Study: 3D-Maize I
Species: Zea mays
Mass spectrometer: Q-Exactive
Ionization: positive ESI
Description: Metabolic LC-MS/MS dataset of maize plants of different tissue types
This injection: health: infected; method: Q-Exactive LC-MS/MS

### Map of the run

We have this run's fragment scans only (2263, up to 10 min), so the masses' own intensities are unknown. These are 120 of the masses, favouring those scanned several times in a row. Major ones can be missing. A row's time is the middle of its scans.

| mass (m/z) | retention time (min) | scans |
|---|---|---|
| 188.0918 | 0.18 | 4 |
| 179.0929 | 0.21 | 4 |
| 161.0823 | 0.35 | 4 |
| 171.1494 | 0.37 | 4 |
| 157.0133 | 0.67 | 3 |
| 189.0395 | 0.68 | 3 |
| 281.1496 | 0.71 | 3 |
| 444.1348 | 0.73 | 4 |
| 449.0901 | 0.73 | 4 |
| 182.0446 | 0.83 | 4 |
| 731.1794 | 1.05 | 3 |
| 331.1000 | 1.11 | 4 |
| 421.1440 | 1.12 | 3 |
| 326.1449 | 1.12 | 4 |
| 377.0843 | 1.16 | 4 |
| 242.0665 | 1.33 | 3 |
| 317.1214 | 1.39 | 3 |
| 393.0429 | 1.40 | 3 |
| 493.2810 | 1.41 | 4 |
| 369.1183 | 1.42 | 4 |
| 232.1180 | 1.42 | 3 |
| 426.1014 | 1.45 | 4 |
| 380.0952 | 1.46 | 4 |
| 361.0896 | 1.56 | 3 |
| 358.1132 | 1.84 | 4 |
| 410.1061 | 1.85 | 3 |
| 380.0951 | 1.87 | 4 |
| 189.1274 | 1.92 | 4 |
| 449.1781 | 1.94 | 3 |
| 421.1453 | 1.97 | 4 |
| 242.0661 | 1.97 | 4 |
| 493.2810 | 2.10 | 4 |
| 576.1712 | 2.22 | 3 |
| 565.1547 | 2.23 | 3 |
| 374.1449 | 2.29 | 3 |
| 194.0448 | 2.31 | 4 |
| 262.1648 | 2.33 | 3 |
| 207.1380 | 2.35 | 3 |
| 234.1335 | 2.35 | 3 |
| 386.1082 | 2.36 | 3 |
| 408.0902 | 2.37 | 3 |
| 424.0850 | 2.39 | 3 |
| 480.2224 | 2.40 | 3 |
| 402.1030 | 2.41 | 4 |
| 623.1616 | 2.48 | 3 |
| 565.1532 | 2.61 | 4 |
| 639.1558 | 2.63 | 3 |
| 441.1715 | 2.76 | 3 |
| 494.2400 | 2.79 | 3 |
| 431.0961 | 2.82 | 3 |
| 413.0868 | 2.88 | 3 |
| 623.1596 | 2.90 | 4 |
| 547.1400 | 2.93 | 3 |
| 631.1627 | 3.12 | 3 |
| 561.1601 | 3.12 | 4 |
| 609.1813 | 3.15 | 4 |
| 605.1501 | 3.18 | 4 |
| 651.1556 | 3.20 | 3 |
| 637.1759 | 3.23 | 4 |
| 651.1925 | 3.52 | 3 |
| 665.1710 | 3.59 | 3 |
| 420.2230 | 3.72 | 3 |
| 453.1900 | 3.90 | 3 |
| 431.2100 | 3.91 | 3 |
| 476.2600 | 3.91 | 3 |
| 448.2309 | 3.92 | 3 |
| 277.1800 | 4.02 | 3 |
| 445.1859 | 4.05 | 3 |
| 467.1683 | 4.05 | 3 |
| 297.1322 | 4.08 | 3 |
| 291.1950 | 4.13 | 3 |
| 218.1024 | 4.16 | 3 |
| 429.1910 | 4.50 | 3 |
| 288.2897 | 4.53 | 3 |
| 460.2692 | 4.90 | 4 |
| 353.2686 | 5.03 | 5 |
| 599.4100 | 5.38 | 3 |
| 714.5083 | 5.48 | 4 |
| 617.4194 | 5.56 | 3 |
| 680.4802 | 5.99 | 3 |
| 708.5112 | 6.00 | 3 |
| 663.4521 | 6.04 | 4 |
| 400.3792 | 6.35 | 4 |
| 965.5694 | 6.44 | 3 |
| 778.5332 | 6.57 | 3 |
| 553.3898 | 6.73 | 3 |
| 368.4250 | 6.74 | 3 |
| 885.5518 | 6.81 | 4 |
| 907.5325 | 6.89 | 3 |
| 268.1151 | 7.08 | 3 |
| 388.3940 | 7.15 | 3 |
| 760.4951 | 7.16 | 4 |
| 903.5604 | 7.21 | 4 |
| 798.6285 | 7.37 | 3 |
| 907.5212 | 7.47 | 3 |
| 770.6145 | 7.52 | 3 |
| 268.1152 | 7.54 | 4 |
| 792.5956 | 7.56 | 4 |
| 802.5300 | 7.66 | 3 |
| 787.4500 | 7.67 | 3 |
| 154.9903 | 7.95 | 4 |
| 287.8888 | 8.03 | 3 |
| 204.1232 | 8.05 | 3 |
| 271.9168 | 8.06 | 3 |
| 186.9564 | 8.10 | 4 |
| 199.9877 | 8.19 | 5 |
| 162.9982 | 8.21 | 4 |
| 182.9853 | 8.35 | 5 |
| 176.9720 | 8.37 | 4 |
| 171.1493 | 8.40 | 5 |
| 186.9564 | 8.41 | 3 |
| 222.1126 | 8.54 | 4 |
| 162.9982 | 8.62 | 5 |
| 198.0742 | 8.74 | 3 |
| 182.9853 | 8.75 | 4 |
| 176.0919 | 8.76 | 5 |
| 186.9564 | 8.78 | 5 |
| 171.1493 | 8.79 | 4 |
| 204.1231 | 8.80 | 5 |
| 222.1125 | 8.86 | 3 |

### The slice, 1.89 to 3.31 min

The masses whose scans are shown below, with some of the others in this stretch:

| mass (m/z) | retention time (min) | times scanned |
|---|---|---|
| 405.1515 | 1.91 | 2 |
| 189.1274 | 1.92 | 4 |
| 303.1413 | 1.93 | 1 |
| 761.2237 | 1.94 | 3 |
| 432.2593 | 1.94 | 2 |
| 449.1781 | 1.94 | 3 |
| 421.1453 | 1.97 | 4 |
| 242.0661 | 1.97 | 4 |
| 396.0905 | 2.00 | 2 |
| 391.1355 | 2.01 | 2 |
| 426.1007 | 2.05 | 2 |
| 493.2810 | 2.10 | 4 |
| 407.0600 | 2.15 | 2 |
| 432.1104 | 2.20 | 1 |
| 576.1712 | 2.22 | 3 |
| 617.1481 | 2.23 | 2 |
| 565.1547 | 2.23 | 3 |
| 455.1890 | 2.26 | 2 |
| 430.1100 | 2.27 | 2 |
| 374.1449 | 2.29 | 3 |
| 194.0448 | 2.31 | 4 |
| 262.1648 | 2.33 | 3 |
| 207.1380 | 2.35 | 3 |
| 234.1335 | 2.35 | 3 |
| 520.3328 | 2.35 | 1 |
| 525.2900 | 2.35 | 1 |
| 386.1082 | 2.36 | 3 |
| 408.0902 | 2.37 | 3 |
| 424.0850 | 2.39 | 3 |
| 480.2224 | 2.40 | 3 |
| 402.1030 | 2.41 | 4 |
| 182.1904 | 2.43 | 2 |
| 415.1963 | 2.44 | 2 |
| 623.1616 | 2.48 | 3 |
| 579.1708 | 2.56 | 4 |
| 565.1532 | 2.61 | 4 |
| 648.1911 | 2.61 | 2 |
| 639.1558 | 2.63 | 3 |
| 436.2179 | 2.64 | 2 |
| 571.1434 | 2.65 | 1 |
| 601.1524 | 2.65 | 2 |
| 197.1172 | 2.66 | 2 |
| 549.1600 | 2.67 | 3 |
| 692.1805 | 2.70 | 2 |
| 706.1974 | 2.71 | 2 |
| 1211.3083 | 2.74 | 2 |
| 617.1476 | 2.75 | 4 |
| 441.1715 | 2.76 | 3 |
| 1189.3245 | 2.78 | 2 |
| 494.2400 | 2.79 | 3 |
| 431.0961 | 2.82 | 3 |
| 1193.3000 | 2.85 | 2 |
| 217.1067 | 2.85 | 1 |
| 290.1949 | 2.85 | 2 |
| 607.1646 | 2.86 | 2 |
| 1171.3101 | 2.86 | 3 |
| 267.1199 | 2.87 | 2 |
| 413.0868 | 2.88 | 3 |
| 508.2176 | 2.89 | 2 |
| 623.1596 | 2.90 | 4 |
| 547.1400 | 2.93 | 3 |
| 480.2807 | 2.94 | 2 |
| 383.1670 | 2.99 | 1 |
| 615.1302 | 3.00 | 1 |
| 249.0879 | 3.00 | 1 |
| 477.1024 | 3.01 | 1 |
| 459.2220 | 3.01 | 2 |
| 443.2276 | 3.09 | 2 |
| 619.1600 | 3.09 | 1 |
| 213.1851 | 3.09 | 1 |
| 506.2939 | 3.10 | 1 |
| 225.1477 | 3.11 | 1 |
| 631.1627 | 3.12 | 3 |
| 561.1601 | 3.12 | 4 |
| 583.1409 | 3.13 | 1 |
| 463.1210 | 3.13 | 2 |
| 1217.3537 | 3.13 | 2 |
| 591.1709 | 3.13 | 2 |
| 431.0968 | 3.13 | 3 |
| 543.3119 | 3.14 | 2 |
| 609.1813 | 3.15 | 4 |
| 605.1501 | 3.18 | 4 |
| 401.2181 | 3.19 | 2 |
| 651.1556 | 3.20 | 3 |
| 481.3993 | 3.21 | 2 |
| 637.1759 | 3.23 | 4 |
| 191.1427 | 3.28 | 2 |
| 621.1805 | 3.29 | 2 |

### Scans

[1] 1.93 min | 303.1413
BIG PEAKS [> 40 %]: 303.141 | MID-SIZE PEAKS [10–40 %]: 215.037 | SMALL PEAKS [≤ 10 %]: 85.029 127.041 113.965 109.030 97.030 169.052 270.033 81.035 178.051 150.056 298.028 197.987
By mass alone: 85.029 C4H5O2+.

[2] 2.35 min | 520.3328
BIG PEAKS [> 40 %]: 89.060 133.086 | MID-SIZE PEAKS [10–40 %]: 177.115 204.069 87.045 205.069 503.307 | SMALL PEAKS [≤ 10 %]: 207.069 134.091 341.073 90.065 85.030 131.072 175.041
Tentative: undecaethylene glycol (C22H46O12, [M+NH4]+), OCCOCCOCCOCCOCCOCCOCCOCCOCCOCCOCCO, or a close isomer.

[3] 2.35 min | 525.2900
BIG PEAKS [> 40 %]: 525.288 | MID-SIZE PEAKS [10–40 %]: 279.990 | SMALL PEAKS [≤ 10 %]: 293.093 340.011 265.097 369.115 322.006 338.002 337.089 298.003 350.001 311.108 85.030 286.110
Elutes with scan 2, and the two masses fit one molecule, C22H46O12, as [M+NH4]+ there and [M+Na]+ here. So this ion is probably C22H46NaO12+.

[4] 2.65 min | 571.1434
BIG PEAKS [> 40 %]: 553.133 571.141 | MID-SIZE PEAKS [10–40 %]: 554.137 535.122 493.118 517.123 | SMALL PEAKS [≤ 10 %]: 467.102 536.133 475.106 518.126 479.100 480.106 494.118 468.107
[M+Na]+ of C26H28O13; probably Chrysin 6-C-arabinoside 8-C-glucoside, O=c1cc(-c2ccccc2)oc2c(C3OC(CO)C(O)C(O)C3O)c(O)c(C3OCC(O)C(O)C3O)c(O)c12 or a near isomer. (p = 0.82) Likely class: Flavonoids. This ion alone may not settle the call.

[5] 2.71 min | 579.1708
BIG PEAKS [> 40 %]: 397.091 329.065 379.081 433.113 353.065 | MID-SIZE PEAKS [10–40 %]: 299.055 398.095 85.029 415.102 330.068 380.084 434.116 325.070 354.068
[M+H]+ of C27H30O14; a weak lead is CC1OC(OC2C(c3c(O)cc4oc(-c5ccc(O)c(O)c5)cc(=O)c4c3O)OC(C)C(O)C2O)C(O)C(O)C1O or something close to it. (p = 0.51).
Candidates for C27H30O14 [M+H]+, with the chance of each: CC1OC(OC2C(c3c(O)cc4oc(-c5ccc(O)c(O)c5)cc(=O)c4c3O)OC(C)C(O)C2O)C(O)C(O)C1O, p=0.14; something else, p=0.86

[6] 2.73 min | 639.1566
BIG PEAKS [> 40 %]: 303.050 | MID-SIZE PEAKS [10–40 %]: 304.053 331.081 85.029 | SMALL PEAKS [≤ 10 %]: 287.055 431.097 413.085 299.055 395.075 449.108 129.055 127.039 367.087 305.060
Likely formula C28H30O17 ([M+H]+, ion C28H31O17+). A better scan would help confirm this. (p = 0.86)

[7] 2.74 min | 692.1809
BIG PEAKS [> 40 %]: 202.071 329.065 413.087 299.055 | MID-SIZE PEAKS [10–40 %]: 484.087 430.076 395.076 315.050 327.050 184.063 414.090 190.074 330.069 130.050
Peaks explained: 413.087 C21H17O9+, 329.065 C17H13O7+, 299.055 C16H11O6+, 202.071 C8H12NO5+. Best ion formula, uncertain: C31H34NO17+. (p = 0.81)

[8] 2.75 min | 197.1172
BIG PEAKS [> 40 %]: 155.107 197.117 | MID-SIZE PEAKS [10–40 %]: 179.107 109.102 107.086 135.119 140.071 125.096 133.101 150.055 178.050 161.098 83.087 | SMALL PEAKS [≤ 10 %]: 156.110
Tentatively Loliolide, CC1(C)CC(O)CC2(C)OC(=O)C=C12 (C11H16O3, [M+H]+). (p = 0.52).
Candidates for C11H16O3 [M+H]+, with the chance of each: Loliolide, CC1(C)CC(O)CC2(C)OC(=O)C=C12, p=0.52; 2-acetyl-4,4,6-trimethylcyclohexane-1,3-dione, CC(=O)C1C(=O)C(C)CC(C)(C)C1=O, p=0.03; something else, p=0.45

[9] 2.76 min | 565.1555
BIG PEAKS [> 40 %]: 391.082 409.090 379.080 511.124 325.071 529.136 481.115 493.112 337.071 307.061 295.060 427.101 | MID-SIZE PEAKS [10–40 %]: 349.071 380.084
Fragments: 511.124 C26H23O11+, 325.071 C18H13O6+. Ion formula C26H29O14+; adduct and structure open. (p = 1.00)

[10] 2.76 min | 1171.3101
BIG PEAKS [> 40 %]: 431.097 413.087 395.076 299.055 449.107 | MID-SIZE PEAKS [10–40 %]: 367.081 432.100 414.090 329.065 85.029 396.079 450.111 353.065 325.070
Best ion formula, uncertain: C54H59O29+. This ion alone may not settle the call. (p = 0.86)

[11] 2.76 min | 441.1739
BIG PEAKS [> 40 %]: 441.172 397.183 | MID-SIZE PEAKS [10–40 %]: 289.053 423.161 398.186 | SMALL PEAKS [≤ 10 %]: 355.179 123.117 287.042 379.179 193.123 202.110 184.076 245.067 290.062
Likely formula C19H30O10 ([M+Na]+, ion C19H30NaO10+). A better scan would help confirm this. (p = 0.89).
Candidates for C19H30O10 [M+Na]+, with the chance of each: CC(C)C1=CC(OC2OC(COC(=O)CC(=O)O)C(O)C(O)C2O)C(C)(O)CC1, p=0.09; C=CC(C)(O)CCC=C(C)COC1OC(COC(=O)CC(=O)O)C(O)C(O)C1O (in silico), p=0.07; something else, p=0.84

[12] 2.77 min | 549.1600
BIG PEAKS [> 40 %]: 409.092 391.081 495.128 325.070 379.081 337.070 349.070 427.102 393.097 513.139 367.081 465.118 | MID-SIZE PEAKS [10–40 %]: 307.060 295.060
Elutes with scan 4, and the two masses fit one molecule, C26H28O13, as [M+Na]+ there and [M+H]+ here. The ion is then C26H29O13+.

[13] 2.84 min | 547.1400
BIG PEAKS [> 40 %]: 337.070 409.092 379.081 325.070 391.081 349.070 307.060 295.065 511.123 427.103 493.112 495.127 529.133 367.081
Tentative formulas, best first: C24H28NaO13+ 0.12.

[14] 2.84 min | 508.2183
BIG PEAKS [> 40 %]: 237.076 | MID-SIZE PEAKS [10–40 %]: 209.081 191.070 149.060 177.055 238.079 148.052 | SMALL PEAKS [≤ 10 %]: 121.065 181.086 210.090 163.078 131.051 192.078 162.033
Fragment formulas: 237.076 C12H13O5+, 209.081 C11H13O4+. Likely formula C25H30O10 ([M+NH4]+, ion C25H34NO10+). (p = 0.81)

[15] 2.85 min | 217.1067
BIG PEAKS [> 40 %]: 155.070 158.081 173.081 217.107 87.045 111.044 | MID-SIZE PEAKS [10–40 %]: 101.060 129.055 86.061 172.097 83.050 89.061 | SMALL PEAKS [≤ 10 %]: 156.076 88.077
Tentatively Lactone G (AA-DEG), O=C1CCCCC(=O)OCCOCCO1 (C10H16O5, [M+H]+). A better scan would help confirm this. (p = 0.58).
Candidates for C10H16O5 [M+H]+, with the chance of each: Lactone G (AA-DEG), O=C1CCCCC(=O)OCCOCCO1, p=0.58; something else, p=0.42

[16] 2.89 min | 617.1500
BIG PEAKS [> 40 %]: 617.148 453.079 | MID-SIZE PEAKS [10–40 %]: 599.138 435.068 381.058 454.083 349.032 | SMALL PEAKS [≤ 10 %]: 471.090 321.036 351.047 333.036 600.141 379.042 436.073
[M+Na]+ of C27H30O15; probably 2''-O-rhamnosylisoorietin, CC1OC(OC2C(c3c(O)cc4oc(-c5ccc(O)c(O)c5)cc(=O)c4c3O)OC(CO)C(O)C2O)C(O)C(O)C1O or a near isomer. (p = 0.85).
Candidates for C27H30O15 [M+Na]+, with the chance of each: 2''-O-rhamnosylisoorietin, CC1OC(OC2C(c3c(O)cc4oc(-c5ccc(O)c(O)c5)cc(=O)c4c3O)OC(CO)C(O)C2O)C(O)C(O)C1O, p=0.33; Orientin 2''-O-rhamnoside, CC1OC(OC2C(c3c(O)cc(O)c4c(=O)cc(-c5ccc(O)c(O)c5)oc34)OC(CO)C(O)C2O)C(O)C(O)C1O, p=0.04; something else, p=0.63

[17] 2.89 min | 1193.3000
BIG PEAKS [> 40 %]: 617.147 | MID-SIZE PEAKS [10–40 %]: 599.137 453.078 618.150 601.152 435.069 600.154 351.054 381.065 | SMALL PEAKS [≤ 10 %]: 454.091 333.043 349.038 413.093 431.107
Best ion formula, uncertain: C54H58NaO29+. This ion alone may not settle the call. Much of the strong signal is not assigned to this ion.

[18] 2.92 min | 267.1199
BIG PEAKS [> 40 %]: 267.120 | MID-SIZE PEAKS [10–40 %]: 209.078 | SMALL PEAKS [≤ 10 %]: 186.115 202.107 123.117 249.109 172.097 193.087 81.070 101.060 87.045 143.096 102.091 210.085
Best ion formula, uncertain: C12H20NaO5+. A better scan would help confirm this. (p = 0.77)

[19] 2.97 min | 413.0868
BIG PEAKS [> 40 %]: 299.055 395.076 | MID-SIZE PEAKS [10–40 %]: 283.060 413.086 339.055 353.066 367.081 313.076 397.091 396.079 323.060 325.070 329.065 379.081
Best ion formula, uncertain: C21H17O9+. (p = 0.83)

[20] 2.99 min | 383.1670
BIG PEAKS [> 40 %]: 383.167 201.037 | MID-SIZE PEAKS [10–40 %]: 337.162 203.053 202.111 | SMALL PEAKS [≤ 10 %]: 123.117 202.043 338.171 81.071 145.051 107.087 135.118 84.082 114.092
Peaks explained: 337.162 C16H26NaO6+, 201.037 C6H10NaO6+. Likely formula C17H28O8 ([M+Na]+, ion C17H28NaO8+). (p = 0.81)

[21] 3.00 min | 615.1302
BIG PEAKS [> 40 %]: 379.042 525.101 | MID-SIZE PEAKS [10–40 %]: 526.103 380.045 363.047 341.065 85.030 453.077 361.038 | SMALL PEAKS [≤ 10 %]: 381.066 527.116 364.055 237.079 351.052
Likely formula C27H28O15 ([M+Na]+, ion C27H28NaO15+). This ion alone may not settle the call. (p = 0.89)

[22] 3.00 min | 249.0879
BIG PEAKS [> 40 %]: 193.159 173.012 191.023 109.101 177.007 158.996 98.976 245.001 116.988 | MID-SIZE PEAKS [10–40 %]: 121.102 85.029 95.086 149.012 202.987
By mass alone: 121.102 C9H13+, 109.101 C8H13+, 95.086 C7H11+, 85.029 C4H5O2+.

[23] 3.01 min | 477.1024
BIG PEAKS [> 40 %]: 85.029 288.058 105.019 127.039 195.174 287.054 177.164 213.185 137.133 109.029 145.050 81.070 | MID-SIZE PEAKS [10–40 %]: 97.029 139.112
Likely formula C22H20O12 ([M+H]+, ion C22H21O12+). (p = 0.98)

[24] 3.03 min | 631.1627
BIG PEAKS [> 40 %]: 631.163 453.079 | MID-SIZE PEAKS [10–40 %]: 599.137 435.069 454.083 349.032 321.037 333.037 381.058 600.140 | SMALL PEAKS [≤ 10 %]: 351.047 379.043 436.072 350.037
Assigned product ions: 599.137 C27H28NaO14+, 453.079 C21H18NaO10+. [M+Na]+ of C28H32O15; a weak lead is COc1cc2oc(-c3ccc(O)c(O)c3)cc(=O)c2c(O)c1C1OC(CO)C(O)C(O)C1OC1OC(C)C(O)C(O)C1O or something close to it. (p = 0.50)

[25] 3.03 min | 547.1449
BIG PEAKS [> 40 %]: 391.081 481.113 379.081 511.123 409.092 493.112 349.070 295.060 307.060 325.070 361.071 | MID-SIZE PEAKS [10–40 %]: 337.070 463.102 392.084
Ion formula C26H27O13+; adduct and structure open. (p = 1.00) Likely class: Flavonoids.

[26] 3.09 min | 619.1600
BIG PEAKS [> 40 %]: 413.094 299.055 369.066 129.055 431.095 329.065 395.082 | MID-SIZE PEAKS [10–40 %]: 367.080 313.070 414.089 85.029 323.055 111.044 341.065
By mass alone: 129.055 C6H9O3+, 111.044 C6H7O2+, 85.029 C4H5O2+.

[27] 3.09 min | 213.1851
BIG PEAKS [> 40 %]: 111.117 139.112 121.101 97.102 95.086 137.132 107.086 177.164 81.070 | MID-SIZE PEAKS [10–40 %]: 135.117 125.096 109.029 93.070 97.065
Peaks explained: 139.112 C9H15O+, 137.132 C10H17+, 111.117 C8H15+, 107.086 C8H11+, 97.102 C7H13+, 95.086 C7H11+. Ion formula C13H25O2+; adduct and structure open. (p = 1.00)

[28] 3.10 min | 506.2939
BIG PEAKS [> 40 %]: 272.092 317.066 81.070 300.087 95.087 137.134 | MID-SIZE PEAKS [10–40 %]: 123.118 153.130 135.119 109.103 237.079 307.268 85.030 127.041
By mass alone: 81.070 C6H9+.

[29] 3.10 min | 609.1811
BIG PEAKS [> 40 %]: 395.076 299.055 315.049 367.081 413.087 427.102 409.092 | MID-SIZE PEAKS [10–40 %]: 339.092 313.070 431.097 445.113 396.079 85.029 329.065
Comes out with scan 24, and together they fit one molecule, C28H32O15, as [M+Na]+ there and [M+H]+ here. Going by this scan only: Fragment formulas: 413.087 C21H17O9+, 367.081 C20H15O7+. C28H32O15, [M+H]+: Diosmin or an isomer (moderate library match). COc1ccc(-c2cc(=O)c3c(O)cc(OC4OC(COC5OC(C)C(O)C(O)C5O)C(O)C(O)C4O)cc3o2)cc1O

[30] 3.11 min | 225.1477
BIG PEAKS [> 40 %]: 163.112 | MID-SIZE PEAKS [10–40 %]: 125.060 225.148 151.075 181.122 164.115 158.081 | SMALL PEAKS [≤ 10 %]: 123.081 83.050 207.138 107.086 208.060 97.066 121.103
Likely formula C13H20O3 ([M+H]+, ion C13H21O3+). (p = 0.92)

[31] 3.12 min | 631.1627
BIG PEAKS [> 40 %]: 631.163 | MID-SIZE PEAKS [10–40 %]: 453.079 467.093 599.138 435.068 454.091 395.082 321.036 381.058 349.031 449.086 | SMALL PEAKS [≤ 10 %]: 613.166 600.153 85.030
Ion formula C28H32NaO15+; adduct and structure open. A better scan would help confirm this. (p = 0.93)

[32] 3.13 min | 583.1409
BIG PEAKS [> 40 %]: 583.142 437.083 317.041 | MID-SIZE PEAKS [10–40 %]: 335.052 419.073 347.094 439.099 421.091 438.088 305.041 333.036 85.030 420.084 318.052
Peaks explained: 437.083 C21H18NaO9+, 419.073 C21H16NaO8+, 335.052 C17H12NaO6+, 317.041 C17H10NaO5+. Likely formula C27H28O13 ([M+Na]+, ion C27H28NaO13+). (p = 0.96). Likely class: Flavonoids.
Candidates for C27H28O13 [M+Na]+, with the chance of each: Apimaysin, CC1OC(c2c(O)cc3oc(-c4ccc(O)cc4)cc(=O)c3c2O)C(OC2OC(C)C(O)C(O)C2O)C(O)C1=O, p=0.28; CC1OC(c2c(O)cc(O)c3c(=O)cc(-c4ccc(O)cc4)oc23)C(OC2OC(C)C(O)C(O)C2O)C(O)C1=O (in silico), p=0.06; something else, p=0.66

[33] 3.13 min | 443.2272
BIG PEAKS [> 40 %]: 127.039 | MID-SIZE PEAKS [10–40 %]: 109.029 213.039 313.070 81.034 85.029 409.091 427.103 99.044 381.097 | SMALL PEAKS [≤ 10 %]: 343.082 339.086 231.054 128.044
Best ion formula, uncertain: C22H35O9+. (p = 0.80)

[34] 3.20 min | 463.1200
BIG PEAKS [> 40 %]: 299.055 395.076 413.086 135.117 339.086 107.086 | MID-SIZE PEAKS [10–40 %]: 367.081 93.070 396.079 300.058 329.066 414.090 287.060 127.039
By mass alone: 135.117 C10H15+, 127.039 C6H7O3+, 107.086 C8H11+, 93.070 C7H9+.

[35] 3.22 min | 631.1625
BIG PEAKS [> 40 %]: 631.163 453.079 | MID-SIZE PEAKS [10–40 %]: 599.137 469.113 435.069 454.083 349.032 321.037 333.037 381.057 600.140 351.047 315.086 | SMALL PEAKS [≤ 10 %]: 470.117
Likely formula C28H32O15 ([M+Na]+, ion C28H32NaO15+). (p = 0.99)

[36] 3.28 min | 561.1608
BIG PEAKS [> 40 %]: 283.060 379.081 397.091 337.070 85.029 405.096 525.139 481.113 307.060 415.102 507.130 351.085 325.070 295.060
Elutes with scan 32, and together they fit one molecule, C27H28O13, as [M+Na]+ there and [M+H]+ here. [M+H]+ of C27H28O13; probably cassiaoccidentalin A, CC1OC(c2c(O)cc3oc(-c4ccc(O)cc4)cc(=O)c3c2O)C(OC2OC(C)C(O)C(O)C2O)C(=O)C1O or a near isomer. (p = 0.73)

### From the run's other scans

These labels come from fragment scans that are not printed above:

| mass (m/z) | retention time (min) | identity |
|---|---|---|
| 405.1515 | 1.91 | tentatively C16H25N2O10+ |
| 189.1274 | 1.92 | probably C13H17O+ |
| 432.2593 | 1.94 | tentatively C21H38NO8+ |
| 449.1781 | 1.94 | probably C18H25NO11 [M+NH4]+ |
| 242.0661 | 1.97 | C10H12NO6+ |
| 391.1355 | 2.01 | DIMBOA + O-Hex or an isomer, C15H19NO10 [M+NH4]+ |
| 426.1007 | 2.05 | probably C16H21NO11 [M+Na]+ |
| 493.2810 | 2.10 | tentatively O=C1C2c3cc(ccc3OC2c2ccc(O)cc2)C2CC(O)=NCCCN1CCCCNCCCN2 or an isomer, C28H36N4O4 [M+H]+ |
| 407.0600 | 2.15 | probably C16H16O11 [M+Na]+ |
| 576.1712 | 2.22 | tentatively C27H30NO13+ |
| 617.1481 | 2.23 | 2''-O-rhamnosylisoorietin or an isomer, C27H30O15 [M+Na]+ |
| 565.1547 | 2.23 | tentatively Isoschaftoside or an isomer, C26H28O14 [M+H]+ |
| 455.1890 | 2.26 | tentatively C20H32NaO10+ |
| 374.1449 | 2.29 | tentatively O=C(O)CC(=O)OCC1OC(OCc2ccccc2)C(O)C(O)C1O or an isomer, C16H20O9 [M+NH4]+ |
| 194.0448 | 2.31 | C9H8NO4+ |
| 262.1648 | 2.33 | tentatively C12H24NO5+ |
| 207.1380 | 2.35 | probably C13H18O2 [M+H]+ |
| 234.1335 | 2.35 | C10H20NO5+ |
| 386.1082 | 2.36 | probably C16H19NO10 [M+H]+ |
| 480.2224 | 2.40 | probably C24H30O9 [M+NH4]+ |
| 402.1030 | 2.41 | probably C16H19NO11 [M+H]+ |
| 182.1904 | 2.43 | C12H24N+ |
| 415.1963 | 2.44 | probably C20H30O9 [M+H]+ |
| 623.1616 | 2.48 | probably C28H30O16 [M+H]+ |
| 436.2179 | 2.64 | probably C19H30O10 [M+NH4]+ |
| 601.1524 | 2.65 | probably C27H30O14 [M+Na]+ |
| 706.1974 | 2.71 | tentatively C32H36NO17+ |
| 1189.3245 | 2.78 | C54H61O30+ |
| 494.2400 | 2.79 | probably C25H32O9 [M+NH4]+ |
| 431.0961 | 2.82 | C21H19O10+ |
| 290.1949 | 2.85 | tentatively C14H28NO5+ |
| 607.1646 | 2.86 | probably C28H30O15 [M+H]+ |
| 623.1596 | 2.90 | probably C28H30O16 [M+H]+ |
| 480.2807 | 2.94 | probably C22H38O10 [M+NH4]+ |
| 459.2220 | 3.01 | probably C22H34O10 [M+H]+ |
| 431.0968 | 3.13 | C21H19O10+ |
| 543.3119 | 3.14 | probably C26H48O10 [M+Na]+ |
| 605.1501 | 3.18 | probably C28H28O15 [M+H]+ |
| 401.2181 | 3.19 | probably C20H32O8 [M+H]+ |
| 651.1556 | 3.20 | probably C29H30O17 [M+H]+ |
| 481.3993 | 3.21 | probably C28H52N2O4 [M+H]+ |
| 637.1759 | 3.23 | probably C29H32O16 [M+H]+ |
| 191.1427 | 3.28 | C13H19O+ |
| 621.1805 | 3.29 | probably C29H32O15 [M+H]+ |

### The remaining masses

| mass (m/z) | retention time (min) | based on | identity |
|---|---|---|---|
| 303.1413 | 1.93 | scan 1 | unlabelled |
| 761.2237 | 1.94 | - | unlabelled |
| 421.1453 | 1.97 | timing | probably [M+NH4]+ of the molecule that gives 426.1007 (C16H21NO11) |
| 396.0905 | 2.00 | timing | probably [M+Na]+ of the molecule that gives 391.1355 (DIMBOA + O-Hex or an isomer) |
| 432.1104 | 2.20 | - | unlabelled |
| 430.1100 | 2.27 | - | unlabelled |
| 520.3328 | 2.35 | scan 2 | tentatively undecaethylene glycol or an isomer, C22H46O12 [M+NH4]+, usually a lab contaminant |
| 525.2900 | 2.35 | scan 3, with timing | probably [M+Na]+ of the molecule that gives 520.3328 (tentatively undecaethylene glycol or an isomer), usually a lab contaminant |
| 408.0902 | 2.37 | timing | probably [M+Na]+ of the molecule that gives 386.1082 (C16H19NO10) |
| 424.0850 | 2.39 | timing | probably [M+Na]+ of the molecule that gives 402.1030 (C16H19NO11) |
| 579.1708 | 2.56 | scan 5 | tentatively CC1OC(OC2C(c3c(O)cc4oc(-c5ccc(O)c(O)c5)cc(=O)c4c3O)OC(C)C(O)C2O)C(O)C(O)C1O or an isomer, C27H30O14 [M+H]+ |
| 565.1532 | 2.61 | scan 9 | C26H29O14+ |
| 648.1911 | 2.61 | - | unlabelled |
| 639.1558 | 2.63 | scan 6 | probably C28H30O17 [M+H]+ |
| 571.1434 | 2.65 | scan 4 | likely Chrysin 6-C-arabinoside 8-C-glucoside or an isomer, C26H28O13 [M+Na]+ |
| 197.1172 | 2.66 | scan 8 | tentatively Loliolide, C11H16O3 [M+H]+ |
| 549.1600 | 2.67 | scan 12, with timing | probably [M+H]+ of the molecule that gives 571.1434 (likely Chrysin 6-C-arabinoside 8-C-glucoside or an isomer) |
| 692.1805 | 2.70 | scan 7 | tentatively C31H34NO17+ |
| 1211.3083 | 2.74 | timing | probably [2M+Na]+ of the molecule that gives 617.1476 (likely 2''-O-rhamnosylisoorietin or an isomer) |
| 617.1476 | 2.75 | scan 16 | likely 2''-O-rhamnosylisoorietin or an isomer, C27H30O15 [M+Na]+ |
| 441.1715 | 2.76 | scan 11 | probably C19H30O10 [M+Na]+ |
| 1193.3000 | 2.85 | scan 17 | tentatively C54H58NaO29+ (the spectrum may be mixed) |
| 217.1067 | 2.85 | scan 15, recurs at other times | tentatively Lactone G (AA-DEG), C10H16O5 [M+H]+, usually a lab contaminant (perhaps background, or a peak's tail) |
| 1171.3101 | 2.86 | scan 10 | tentatively C54H59O29+ |
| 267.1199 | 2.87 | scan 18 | tentatively C12H20NaO5+ |
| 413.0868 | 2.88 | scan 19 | tentatively C21H17O9+ |
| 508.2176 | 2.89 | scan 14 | probably C25H30O10 [M+NH4]+ |
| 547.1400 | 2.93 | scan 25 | C26H27O13+ |
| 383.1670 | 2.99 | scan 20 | probably C17H28O8 [M+Na]+ |
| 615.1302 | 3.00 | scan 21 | probably C27H28O15 [M+Na]+ |
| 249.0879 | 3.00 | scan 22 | unlabelled |
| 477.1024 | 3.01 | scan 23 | probably C22H20O12 [M+H]+ |
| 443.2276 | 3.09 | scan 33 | tentatively C22H35O9+ |
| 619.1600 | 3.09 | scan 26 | unlabelled |
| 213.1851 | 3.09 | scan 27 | C13H25O2+ |
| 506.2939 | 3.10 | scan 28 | unlabelled |
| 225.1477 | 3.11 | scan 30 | probably C13H20O3 [M+H]+ |
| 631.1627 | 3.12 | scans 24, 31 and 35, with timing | tentatively COc1cc2oc(-c3ccc(O)c(O)c3)cc(=O)c2c(O)c1C1OC(CO)C(O)C(O)C1OC1OC(C)C(O)C(O)C1O or an isomer, C28H32O15 [M+Na]+, though it may just be [M+Na]+ of the molecule that gives 609.1813 (tentatively Diosmin or an isomer) |
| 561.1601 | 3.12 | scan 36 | likely cassiaoccidentalin A or an isomer, C27H28O13 [M+H]+ |
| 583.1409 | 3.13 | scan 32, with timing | probably [M+Na]+ of the molecule that gives 561.1601 (likely cassiaoccidentalin A or an isomer) |
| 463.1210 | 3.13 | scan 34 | unlabelled |
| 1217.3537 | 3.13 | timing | probably [2M+H]+ of the molecule that gives 609.1813 (tentatively Diosmin or an isomer) |
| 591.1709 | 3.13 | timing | probably [M+H-H2O]+ of the molecule that gives 609.1813 (tentatively Diosmin or an isomer) |
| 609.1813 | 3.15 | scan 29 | tentatively Diosmin or an isomer, C28H32O15 [M+H]+ |

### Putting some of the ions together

- At 2.01 min, 2 masses probably come from one molecule, DIMBOA + O-Hex or an isomer (C15H19NO10): 391.1355 [M+NH4]+ and 396.0905 [M+Na]+.
- At 2.05 min, 2 masses probably come from one molecule, C16H21NO11: 426.1007 [M+Na]+ and 421.1453 [M+NH4]+.
- At 2.35 min, 2 masses probably come from one molecule, tentatively undecaethylene glycol or an isomer (C22H46O12), usually a lab contaminant: 520.3328 [M+NH4]+ and 525.2900 [M+Na]+.
- At 2.36 min, 2 masses probably come from one molecule, C16H19NO10: 386.1082 [M+H]+ and 408.0902 [M+Na]+.
- At 2.41 min, 2 masses probably come from one molecule, C16H19NO11: 402.1030 [M+H]+ and 424.0850 [M+Na]+.
- At 2.65 min, 2 masses probably come from one molecule, likely Chrysin 6-C-arabinoside 8-C-glucoside or an isomer (C26H28O13): 571.1434 [M+Na]+ and 549.1600 [M+H]+.
- At 2.75 min, 2 masses probably come from one molecule, likely 2''-O-rhamnosylisoorietin or an isomer (C27H30O15): 617.1476 [M+Na]+ and 1211.3083 [2M+Na]+.
- At 3.12 min, 2 masses probably come from one molecule, likely cassiaoccidentalin A or an isomer (C27H28O13): 561.1601 [M+H]+ and 583.1409 [M+Na]+.
- At 3.15 min, 3 masses probably come from one molecule, tentatively Diosmin or an isomer (C28H32O15): 609.1813 [M+H]+, 591.1709 [M+H-H2O]+ and 1217.3537 [2M+H]+.